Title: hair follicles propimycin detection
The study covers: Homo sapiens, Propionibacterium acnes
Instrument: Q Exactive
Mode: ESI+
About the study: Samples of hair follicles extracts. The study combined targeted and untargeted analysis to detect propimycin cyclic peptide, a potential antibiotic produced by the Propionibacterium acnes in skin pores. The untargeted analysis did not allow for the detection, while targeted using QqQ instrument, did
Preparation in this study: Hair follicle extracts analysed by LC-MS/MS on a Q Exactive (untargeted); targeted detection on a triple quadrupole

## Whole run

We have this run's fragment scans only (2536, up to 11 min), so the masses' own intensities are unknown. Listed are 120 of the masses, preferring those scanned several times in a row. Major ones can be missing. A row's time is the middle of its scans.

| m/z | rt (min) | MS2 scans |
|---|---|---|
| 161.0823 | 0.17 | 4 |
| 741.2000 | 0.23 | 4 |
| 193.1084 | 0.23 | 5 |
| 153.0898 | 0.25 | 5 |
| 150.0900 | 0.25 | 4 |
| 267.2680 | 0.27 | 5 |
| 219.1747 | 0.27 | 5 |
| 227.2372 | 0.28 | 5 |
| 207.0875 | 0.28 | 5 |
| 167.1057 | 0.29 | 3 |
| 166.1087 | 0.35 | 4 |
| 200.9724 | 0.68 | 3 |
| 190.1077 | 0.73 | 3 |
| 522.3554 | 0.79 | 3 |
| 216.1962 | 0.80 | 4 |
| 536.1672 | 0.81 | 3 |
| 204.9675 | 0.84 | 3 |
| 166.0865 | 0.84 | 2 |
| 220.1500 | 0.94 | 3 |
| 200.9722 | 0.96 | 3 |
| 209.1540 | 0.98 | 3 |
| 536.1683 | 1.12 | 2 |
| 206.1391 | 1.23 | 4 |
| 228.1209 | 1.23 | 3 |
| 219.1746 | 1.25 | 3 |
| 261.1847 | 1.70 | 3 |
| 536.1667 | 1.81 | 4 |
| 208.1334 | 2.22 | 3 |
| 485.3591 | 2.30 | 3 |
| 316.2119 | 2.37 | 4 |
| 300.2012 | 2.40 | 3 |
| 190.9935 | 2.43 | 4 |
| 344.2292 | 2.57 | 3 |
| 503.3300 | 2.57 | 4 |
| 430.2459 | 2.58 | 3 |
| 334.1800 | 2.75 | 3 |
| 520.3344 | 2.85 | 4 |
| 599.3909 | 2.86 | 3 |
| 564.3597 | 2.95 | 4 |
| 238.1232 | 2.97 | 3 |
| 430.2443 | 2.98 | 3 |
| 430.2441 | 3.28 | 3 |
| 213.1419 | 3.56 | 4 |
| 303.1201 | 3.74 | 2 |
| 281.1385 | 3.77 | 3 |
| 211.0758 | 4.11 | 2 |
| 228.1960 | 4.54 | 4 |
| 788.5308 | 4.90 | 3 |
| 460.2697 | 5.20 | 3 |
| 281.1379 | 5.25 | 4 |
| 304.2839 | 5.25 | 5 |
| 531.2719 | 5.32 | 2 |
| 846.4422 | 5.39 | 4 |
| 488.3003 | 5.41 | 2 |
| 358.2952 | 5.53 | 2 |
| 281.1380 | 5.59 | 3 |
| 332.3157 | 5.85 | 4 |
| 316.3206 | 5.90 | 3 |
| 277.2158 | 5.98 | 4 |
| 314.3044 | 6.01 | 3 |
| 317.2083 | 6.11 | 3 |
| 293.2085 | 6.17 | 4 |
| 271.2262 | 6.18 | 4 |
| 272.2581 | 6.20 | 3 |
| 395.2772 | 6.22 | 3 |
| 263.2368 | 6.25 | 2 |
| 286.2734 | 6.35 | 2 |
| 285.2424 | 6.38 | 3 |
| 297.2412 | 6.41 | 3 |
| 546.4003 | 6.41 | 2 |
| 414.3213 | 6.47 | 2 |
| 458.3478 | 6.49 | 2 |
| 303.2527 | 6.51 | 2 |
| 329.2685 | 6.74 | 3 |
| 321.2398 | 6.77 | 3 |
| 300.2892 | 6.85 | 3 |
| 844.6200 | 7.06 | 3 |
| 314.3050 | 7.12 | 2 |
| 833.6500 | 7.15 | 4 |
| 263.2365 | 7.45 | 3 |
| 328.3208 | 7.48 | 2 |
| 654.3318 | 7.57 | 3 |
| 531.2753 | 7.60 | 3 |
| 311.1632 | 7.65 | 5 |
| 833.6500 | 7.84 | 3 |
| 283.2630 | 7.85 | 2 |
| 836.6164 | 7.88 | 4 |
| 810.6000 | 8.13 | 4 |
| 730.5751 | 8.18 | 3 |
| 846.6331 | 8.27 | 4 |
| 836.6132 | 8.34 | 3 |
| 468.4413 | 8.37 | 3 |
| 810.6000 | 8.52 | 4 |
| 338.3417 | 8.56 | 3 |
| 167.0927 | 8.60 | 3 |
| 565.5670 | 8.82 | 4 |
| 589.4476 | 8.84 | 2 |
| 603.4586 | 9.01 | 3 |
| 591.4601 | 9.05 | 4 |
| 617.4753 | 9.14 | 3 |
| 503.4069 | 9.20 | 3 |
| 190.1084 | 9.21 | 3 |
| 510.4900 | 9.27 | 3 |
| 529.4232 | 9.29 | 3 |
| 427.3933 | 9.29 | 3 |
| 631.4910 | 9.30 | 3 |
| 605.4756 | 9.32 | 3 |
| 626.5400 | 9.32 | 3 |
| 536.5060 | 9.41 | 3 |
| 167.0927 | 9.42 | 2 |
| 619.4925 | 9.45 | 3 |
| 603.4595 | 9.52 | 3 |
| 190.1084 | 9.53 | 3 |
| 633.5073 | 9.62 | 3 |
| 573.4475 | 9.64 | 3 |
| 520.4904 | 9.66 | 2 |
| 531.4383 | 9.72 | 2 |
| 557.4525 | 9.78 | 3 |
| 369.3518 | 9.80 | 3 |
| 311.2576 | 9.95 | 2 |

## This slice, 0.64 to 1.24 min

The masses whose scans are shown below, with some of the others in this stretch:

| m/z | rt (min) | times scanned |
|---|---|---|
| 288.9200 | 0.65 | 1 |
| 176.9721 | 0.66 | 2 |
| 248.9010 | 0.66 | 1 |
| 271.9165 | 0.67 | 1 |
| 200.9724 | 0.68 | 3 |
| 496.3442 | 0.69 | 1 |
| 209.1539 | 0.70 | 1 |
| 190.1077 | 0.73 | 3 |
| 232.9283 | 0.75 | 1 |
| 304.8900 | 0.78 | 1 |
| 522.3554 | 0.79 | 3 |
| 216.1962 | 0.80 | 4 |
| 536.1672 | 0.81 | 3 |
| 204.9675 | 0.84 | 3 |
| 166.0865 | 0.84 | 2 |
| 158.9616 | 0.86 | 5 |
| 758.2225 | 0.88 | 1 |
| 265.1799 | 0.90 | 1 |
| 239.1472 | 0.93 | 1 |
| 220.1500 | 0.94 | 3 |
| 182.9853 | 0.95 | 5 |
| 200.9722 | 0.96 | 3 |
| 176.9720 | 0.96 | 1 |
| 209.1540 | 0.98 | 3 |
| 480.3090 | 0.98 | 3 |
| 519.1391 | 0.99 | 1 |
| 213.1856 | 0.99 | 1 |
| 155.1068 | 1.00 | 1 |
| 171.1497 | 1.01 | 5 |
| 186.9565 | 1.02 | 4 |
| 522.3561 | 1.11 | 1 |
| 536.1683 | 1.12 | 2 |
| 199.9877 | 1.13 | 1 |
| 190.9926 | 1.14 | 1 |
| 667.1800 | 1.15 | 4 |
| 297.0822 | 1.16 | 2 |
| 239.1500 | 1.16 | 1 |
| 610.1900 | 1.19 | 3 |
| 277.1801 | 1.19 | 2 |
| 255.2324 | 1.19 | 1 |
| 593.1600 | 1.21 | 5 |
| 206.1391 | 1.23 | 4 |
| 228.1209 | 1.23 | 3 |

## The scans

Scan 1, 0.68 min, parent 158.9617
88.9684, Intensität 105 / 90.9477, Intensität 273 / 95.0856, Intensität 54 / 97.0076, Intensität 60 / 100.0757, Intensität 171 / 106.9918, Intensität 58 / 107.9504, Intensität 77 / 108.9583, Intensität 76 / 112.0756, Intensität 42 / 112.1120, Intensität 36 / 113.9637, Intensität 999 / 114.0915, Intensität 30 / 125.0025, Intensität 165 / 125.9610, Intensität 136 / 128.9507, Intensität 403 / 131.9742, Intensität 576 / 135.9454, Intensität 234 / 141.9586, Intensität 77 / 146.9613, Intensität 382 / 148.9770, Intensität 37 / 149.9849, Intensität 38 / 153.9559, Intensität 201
Reads as salt cluster ion.

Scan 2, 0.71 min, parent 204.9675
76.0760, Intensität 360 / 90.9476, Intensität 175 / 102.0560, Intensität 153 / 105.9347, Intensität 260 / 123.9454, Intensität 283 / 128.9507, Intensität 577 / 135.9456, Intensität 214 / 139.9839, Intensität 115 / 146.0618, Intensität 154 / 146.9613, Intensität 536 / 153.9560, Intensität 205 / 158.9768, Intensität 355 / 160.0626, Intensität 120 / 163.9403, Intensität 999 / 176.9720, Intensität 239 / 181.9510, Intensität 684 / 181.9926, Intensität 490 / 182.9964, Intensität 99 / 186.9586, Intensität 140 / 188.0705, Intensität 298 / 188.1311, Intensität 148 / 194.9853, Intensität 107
Reads as inorganic or metal-containing ion. A better scan would help confirm this.

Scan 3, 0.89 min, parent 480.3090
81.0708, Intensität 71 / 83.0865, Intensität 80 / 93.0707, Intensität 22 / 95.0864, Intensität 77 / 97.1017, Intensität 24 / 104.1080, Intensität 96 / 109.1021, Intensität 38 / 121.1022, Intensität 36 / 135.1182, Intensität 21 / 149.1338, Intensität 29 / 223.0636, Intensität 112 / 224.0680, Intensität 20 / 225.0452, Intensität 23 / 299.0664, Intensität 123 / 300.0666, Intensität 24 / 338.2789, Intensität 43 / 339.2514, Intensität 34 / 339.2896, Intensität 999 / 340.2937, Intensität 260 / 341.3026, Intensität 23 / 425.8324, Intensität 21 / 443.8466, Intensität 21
Lipid: LPE 18:1 (C23H46NO7P, [M+H]+).
Annotated peaks: 339.2896 C21H39O3+; 95.0864 C7H11+; 83.0865 C6H11+; 81.0708 C6H9+

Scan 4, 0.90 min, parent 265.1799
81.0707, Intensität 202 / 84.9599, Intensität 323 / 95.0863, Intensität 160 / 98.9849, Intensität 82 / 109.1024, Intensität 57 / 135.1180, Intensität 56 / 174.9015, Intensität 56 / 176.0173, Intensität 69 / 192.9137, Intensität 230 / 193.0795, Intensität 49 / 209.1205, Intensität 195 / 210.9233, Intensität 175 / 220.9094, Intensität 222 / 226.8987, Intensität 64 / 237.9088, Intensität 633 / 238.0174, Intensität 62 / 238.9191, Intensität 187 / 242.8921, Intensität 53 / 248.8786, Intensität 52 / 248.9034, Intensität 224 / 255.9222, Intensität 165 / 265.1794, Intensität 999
Tentative composition C16H25O3+. Much of the strong signal is not assigned to this ion.

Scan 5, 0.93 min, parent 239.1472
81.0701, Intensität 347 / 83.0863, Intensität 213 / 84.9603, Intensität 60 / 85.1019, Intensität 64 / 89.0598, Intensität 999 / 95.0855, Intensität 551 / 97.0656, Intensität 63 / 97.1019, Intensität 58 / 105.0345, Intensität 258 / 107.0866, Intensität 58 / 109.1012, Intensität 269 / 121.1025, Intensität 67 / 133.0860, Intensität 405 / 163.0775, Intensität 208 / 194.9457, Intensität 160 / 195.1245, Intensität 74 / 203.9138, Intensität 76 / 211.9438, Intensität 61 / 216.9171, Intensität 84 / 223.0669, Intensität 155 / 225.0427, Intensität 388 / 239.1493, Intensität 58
Tentatively pentaethylene glycol, OCCOCCOCCOCCOCCO (C10H22O6, [M+H]+). A better scan would help confirm this.
Candidates for C10H22O6 [M+H]+, with the chance of each: pentaethylene glycol, OCCOCCOCCOCCOCCO 0.66; not listed 0.34
Annotated peaks: 239.1493 C10H23O6+ precursor; 133.0860 C6H13O3+; 109.1012 C8H13+; 107.0866 C8H11+; 105.0345 C7H5O+; 97.1019 C7H13+; 97.0656 C6H9O+; 95.0855 C7H11+; 89.0598 C4H9O2+; 85.1019 C6H13+; 83.0863 C6H11+; 81.0701 C6H9+

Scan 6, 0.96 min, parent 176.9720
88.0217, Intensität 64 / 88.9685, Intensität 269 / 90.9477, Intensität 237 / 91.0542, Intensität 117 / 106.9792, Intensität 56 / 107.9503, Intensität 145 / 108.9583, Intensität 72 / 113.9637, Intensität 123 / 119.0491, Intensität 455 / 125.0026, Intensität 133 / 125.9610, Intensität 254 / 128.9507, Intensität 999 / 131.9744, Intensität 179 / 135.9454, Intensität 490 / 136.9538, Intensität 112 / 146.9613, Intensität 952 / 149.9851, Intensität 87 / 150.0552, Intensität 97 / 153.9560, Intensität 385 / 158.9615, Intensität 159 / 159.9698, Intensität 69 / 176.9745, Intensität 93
Reads as inorganic or metal-containing ion.

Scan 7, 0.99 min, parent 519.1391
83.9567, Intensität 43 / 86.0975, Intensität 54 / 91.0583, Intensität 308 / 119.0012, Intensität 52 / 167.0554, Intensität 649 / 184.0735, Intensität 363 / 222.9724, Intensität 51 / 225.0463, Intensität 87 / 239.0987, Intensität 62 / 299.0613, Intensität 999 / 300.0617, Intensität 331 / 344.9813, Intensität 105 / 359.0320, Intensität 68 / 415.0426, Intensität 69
Reads as siloxane background ion.

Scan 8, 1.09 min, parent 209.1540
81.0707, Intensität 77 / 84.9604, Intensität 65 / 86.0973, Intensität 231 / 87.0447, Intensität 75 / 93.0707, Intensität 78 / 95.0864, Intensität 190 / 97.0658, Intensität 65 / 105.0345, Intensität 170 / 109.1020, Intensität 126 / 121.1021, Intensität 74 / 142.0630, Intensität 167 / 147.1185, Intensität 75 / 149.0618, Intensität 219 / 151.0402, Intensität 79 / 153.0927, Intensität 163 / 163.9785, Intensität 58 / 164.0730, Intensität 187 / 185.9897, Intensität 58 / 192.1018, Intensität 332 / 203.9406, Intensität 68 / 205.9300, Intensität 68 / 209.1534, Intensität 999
Low-mass fragments fit 109.1020 C8H13+, 97.0658 C6H9O+, 95.0864 C7H11+, 93.0707 C7H9+, 87.0447 C4H7O2+, 86.0973 C5H12N+, 81.0707 C6H9+. Commonly read as 86.0973 (leucine or isoleucine immonium), though other structures fit.

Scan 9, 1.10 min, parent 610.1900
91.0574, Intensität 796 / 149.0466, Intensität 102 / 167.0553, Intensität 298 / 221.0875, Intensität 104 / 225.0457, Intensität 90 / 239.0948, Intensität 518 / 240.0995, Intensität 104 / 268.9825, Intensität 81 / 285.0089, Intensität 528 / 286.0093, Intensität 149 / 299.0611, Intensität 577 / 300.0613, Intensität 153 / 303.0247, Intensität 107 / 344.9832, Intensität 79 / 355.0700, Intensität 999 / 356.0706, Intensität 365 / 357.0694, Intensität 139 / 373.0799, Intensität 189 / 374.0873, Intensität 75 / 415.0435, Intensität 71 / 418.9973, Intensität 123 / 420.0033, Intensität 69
Reads as siloxane background ion.

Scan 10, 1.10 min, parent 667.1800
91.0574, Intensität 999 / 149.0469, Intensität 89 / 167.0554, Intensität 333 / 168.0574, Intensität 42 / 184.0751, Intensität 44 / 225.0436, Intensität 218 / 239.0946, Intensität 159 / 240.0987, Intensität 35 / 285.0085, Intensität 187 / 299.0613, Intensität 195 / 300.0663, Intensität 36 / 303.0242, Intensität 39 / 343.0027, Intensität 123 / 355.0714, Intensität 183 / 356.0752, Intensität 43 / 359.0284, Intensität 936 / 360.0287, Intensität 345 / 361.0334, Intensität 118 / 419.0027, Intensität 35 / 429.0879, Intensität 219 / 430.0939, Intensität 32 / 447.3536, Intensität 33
Reads as siloxane background ion.

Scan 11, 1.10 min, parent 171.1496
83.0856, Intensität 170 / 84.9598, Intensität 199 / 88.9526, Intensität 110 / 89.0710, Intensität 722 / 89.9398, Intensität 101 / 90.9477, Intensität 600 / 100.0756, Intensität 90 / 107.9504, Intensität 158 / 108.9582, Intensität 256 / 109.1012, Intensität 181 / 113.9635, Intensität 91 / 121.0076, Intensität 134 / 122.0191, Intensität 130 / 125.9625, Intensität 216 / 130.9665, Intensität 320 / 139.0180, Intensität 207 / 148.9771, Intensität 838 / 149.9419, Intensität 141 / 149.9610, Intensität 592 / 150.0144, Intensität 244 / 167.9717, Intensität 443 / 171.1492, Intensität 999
Tentative composition C9H19N2O+. Much of the strong signal is not assigned to this ion.

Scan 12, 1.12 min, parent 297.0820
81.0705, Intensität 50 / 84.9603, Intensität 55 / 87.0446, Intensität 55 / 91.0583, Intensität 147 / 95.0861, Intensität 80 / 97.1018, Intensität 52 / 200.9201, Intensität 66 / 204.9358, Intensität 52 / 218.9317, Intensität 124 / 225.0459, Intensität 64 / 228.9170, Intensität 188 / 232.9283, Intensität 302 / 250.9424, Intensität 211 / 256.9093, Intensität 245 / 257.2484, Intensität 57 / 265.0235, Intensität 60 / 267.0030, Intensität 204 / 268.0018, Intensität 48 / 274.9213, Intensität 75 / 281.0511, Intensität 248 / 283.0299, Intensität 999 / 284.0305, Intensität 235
Low-mass fragments fit 95.0861 C7H11+, 87.0446 C4H7O2+, 81.0705 C6H9+.

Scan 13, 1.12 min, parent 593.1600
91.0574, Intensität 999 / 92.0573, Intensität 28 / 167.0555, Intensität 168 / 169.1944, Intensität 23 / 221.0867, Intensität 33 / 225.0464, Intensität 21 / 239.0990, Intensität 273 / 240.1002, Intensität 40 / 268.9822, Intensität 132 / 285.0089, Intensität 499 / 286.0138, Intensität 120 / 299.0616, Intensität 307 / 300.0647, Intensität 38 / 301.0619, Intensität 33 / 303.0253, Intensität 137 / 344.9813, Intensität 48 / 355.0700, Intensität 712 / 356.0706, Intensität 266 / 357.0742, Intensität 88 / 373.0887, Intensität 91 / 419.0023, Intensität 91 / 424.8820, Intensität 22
Reads as siloxane background ion.

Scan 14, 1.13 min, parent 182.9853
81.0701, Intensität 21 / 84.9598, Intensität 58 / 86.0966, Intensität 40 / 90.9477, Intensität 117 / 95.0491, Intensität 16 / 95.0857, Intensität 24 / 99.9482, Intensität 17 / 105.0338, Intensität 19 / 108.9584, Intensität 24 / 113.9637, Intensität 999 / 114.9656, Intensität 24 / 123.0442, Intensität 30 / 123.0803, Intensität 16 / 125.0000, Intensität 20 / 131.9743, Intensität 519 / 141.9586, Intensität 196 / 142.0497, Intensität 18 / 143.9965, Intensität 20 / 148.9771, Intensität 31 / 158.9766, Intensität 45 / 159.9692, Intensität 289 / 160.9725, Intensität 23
Reads as inorganic or metal-containing ion.

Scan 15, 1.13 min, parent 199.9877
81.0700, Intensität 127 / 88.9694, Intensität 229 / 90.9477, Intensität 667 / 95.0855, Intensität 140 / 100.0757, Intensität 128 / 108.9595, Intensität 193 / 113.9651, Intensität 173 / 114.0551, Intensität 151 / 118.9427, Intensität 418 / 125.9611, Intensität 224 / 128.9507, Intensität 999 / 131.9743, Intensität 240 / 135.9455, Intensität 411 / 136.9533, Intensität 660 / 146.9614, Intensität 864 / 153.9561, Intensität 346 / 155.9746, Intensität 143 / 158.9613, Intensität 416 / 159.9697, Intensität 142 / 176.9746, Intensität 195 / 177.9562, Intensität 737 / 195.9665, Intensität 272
Reads as inorganic or metal-containing ion.

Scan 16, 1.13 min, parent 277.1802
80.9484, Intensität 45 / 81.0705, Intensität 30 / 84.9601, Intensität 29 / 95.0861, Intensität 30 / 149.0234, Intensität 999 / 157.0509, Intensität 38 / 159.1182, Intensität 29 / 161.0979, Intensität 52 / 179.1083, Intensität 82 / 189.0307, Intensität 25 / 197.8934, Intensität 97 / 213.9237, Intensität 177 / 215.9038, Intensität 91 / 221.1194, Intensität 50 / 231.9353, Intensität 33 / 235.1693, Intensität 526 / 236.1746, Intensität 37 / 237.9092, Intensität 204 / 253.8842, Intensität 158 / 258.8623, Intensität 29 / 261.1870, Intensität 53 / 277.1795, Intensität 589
Tentative composition C17H25O3+.
Annotated peaks: 277.1795 C17H25O3+ precursor; 235.1693 C15H23O2+; 149.0234 C8H5O3+

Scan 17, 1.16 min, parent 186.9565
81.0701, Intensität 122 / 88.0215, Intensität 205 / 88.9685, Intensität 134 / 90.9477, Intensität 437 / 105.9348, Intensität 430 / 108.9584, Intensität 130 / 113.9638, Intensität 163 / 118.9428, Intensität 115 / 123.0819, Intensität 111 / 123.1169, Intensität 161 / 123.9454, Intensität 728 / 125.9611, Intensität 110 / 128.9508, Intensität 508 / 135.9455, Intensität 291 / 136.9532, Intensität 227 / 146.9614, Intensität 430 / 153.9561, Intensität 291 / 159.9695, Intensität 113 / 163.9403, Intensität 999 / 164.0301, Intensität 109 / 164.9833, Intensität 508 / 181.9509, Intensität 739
Reads as inorganic or metal-containing ion.

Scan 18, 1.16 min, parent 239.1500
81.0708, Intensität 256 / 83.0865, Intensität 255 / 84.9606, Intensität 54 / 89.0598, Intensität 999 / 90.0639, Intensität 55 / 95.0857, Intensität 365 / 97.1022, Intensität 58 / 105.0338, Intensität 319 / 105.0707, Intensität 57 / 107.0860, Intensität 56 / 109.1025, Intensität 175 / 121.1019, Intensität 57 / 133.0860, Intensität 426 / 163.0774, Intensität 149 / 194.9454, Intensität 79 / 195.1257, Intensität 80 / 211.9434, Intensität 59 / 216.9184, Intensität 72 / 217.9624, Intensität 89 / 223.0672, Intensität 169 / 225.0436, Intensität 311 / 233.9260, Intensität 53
Likely formula C10H22O6 ([M+H]+, ion C10H23O6+). A better scan would help confirm this.
Candidates for C10H22O6 [M+H]+, with the chance of each: pentaethylene glycol, OCCOCCOCCOCCOCCO 0.22; not listed 0.78
Annotated peaks: 133.0860 C6H13O3+; 107.0860 C8H11+; 105.0707 C8H9+; 105.0338 C7H5O+; 97.1022 C7H13+; 95.0857 C7H11+; 89.0598 C4H9O2+; 83.0865 C6H11+; 81.0708 C6H9+

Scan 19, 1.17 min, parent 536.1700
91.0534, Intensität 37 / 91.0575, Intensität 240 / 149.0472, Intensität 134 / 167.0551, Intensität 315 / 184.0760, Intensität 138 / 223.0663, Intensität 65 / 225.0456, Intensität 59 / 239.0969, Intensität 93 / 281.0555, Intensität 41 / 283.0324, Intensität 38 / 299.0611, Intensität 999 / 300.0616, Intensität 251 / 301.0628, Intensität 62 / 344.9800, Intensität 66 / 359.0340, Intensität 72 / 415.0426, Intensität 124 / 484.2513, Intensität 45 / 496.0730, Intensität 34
Reads as siloxane background ion.

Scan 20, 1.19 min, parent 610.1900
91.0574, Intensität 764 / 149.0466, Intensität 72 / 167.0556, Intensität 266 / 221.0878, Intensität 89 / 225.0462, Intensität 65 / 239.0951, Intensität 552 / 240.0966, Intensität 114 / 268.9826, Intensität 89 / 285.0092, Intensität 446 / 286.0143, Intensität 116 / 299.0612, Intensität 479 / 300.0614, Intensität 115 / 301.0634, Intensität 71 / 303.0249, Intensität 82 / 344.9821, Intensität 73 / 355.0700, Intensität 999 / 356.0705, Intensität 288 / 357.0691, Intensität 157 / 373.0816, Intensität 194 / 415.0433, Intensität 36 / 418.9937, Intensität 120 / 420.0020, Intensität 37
Reads as siloxane background ion.

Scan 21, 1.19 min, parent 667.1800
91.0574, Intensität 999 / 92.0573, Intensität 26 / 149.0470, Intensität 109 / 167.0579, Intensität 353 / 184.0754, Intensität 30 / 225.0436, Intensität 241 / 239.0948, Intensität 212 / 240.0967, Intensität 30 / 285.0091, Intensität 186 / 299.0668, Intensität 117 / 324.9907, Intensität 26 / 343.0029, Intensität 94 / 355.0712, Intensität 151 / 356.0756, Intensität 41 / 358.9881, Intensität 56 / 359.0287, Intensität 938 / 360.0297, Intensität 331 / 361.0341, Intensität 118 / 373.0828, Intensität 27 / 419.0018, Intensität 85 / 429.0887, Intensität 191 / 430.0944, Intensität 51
Reads as siloxane background ion.

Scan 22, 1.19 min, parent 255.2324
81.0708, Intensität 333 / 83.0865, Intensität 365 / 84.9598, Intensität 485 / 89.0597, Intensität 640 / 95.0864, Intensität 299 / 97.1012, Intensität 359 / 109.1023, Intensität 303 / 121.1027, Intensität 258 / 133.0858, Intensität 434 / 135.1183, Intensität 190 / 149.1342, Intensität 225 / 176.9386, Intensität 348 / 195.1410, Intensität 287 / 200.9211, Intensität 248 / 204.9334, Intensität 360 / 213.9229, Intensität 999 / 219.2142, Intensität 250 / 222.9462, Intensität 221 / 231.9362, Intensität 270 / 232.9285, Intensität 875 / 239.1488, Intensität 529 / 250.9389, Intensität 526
Likely formula C16H30O2 ([M+H]+, ion C16H31O2+). Much of the strong signal is not assigned to this ion.

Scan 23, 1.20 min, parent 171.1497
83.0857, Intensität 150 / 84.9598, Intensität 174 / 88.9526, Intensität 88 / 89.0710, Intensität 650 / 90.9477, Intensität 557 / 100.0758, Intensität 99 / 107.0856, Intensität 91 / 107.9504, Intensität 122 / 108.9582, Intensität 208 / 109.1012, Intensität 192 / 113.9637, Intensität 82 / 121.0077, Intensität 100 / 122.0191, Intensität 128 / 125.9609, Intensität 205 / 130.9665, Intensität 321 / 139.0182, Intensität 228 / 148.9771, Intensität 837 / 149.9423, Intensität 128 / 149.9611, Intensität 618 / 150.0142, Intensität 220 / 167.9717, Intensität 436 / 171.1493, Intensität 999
Tentative composition C9H19N2O+. Much of the strong signal is not assigned to this ion.

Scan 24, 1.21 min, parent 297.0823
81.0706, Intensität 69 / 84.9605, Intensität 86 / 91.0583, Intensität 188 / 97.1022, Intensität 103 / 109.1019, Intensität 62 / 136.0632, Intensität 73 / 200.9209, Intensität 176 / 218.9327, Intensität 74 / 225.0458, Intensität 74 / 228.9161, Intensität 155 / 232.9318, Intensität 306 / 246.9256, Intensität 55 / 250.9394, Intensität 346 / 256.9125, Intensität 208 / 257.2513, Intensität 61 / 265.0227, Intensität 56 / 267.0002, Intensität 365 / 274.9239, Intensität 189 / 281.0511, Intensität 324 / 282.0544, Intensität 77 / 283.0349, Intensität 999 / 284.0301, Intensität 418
Low-mass fragments fit 81.0706 C6H9+.

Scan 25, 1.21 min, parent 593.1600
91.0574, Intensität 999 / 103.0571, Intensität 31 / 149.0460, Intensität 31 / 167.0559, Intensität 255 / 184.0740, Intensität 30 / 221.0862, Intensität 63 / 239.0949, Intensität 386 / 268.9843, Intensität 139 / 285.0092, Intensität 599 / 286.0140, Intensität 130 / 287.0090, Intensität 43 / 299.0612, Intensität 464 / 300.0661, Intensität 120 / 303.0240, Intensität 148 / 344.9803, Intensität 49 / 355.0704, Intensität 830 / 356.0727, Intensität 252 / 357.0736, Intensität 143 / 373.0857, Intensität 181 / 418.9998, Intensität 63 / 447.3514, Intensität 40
Reads as siloxane background ion.

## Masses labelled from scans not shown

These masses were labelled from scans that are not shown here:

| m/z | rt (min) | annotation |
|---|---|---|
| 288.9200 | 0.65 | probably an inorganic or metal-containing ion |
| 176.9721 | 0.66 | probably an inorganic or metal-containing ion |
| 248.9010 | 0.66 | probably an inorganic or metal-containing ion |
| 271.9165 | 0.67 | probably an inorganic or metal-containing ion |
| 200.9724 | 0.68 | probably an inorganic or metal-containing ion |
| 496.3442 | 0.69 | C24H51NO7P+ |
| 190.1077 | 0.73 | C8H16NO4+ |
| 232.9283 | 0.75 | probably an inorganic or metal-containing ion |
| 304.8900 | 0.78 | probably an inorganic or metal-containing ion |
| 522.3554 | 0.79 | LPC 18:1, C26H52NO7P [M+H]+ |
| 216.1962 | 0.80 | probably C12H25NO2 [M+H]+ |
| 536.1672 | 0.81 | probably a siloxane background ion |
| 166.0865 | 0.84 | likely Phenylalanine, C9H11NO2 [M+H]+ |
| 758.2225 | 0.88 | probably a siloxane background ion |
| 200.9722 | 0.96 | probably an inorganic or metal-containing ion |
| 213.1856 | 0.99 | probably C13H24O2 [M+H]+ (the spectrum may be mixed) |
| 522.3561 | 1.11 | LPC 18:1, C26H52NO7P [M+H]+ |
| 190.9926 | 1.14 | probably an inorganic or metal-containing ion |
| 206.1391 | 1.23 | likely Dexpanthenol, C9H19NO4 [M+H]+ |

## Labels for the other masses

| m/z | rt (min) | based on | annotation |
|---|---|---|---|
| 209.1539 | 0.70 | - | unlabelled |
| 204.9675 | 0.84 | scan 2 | probably an inorganic or metal-containing ion |
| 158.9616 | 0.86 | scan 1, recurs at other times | probably a salt cluster ion (perhaps background, or a peak's tail) |
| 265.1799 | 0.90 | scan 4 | tentatively C16H25O3+ (the spectrum may be mixed) |
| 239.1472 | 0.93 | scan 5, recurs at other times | tentatively pentaethylene glycol, C10H22O6 [M+H]+, usually a lab contaminant (perhaps background, or a peak's tail) |
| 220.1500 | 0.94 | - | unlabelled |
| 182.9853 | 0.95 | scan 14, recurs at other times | probably an inorganic or metal-containing ion (perhaps background, or a peak's tail) |
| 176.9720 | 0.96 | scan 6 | probably an inorganic or metal-containing ion |
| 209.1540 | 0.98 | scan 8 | unlabelled |
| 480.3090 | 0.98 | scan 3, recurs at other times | LPE 18:1, C23H46NO7P [M+H]+ (perhaps background, or a peak's tail) |
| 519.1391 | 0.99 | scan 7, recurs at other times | probably a siloxane background ion (perhaps background, or a peak's tail) |
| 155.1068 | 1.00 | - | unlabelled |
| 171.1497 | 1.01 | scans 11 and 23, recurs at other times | tentatively C9H19N2O+ (the spectrum may be mixed) (perhaps background, or a peak's tail) |
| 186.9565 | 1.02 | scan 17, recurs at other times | probably an inorganic or metal-containing ion (perhaps background, or a peak's tail) |
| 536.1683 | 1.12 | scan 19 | probably a siloxane background ion |
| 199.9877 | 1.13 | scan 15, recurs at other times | probably an inorganic or metal-containing ion (perhaps background, or a peak's tail) |
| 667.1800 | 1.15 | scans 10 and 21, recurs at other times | probably a siloxane background ion (perhaps background, or a peak's tail) |
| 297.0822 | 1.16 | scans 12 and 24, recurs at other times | unlabelled (perhaps background, or a peak's tail) |
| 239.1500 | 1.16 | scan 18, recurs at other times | probably C10H22O6 [M+H]+ (perhaps background, or a peak's tail) |
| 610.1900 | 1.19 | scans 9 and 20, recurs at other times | probably a siloxane background ion (perhaps background, or a peak's tail) |
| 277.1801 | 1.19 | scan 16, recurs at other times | tentatively C17H25O3+ (perhaps background, or a peak's tail) |
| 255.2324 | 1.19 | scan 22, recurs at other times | probably C16H30O2 [M+H]+ (the spectrum may be mixed) (perhaps background, or a peak's tail) |
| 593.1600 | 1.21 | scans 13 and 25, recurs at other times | probably a siloxane background ion (perhaps background, or a peak's tail) |
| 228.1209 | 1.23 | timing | probably [M+Na]+ of the molecule that gives 206.1391 (likely Dexpanthenol) |

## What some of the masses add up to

- At 1.23 min, 2 masses probably come from one molecule, likely Dexpanthenol (C9H19NO4): 206.1391 [M+H]+ and 228.1209 [M+Na]+.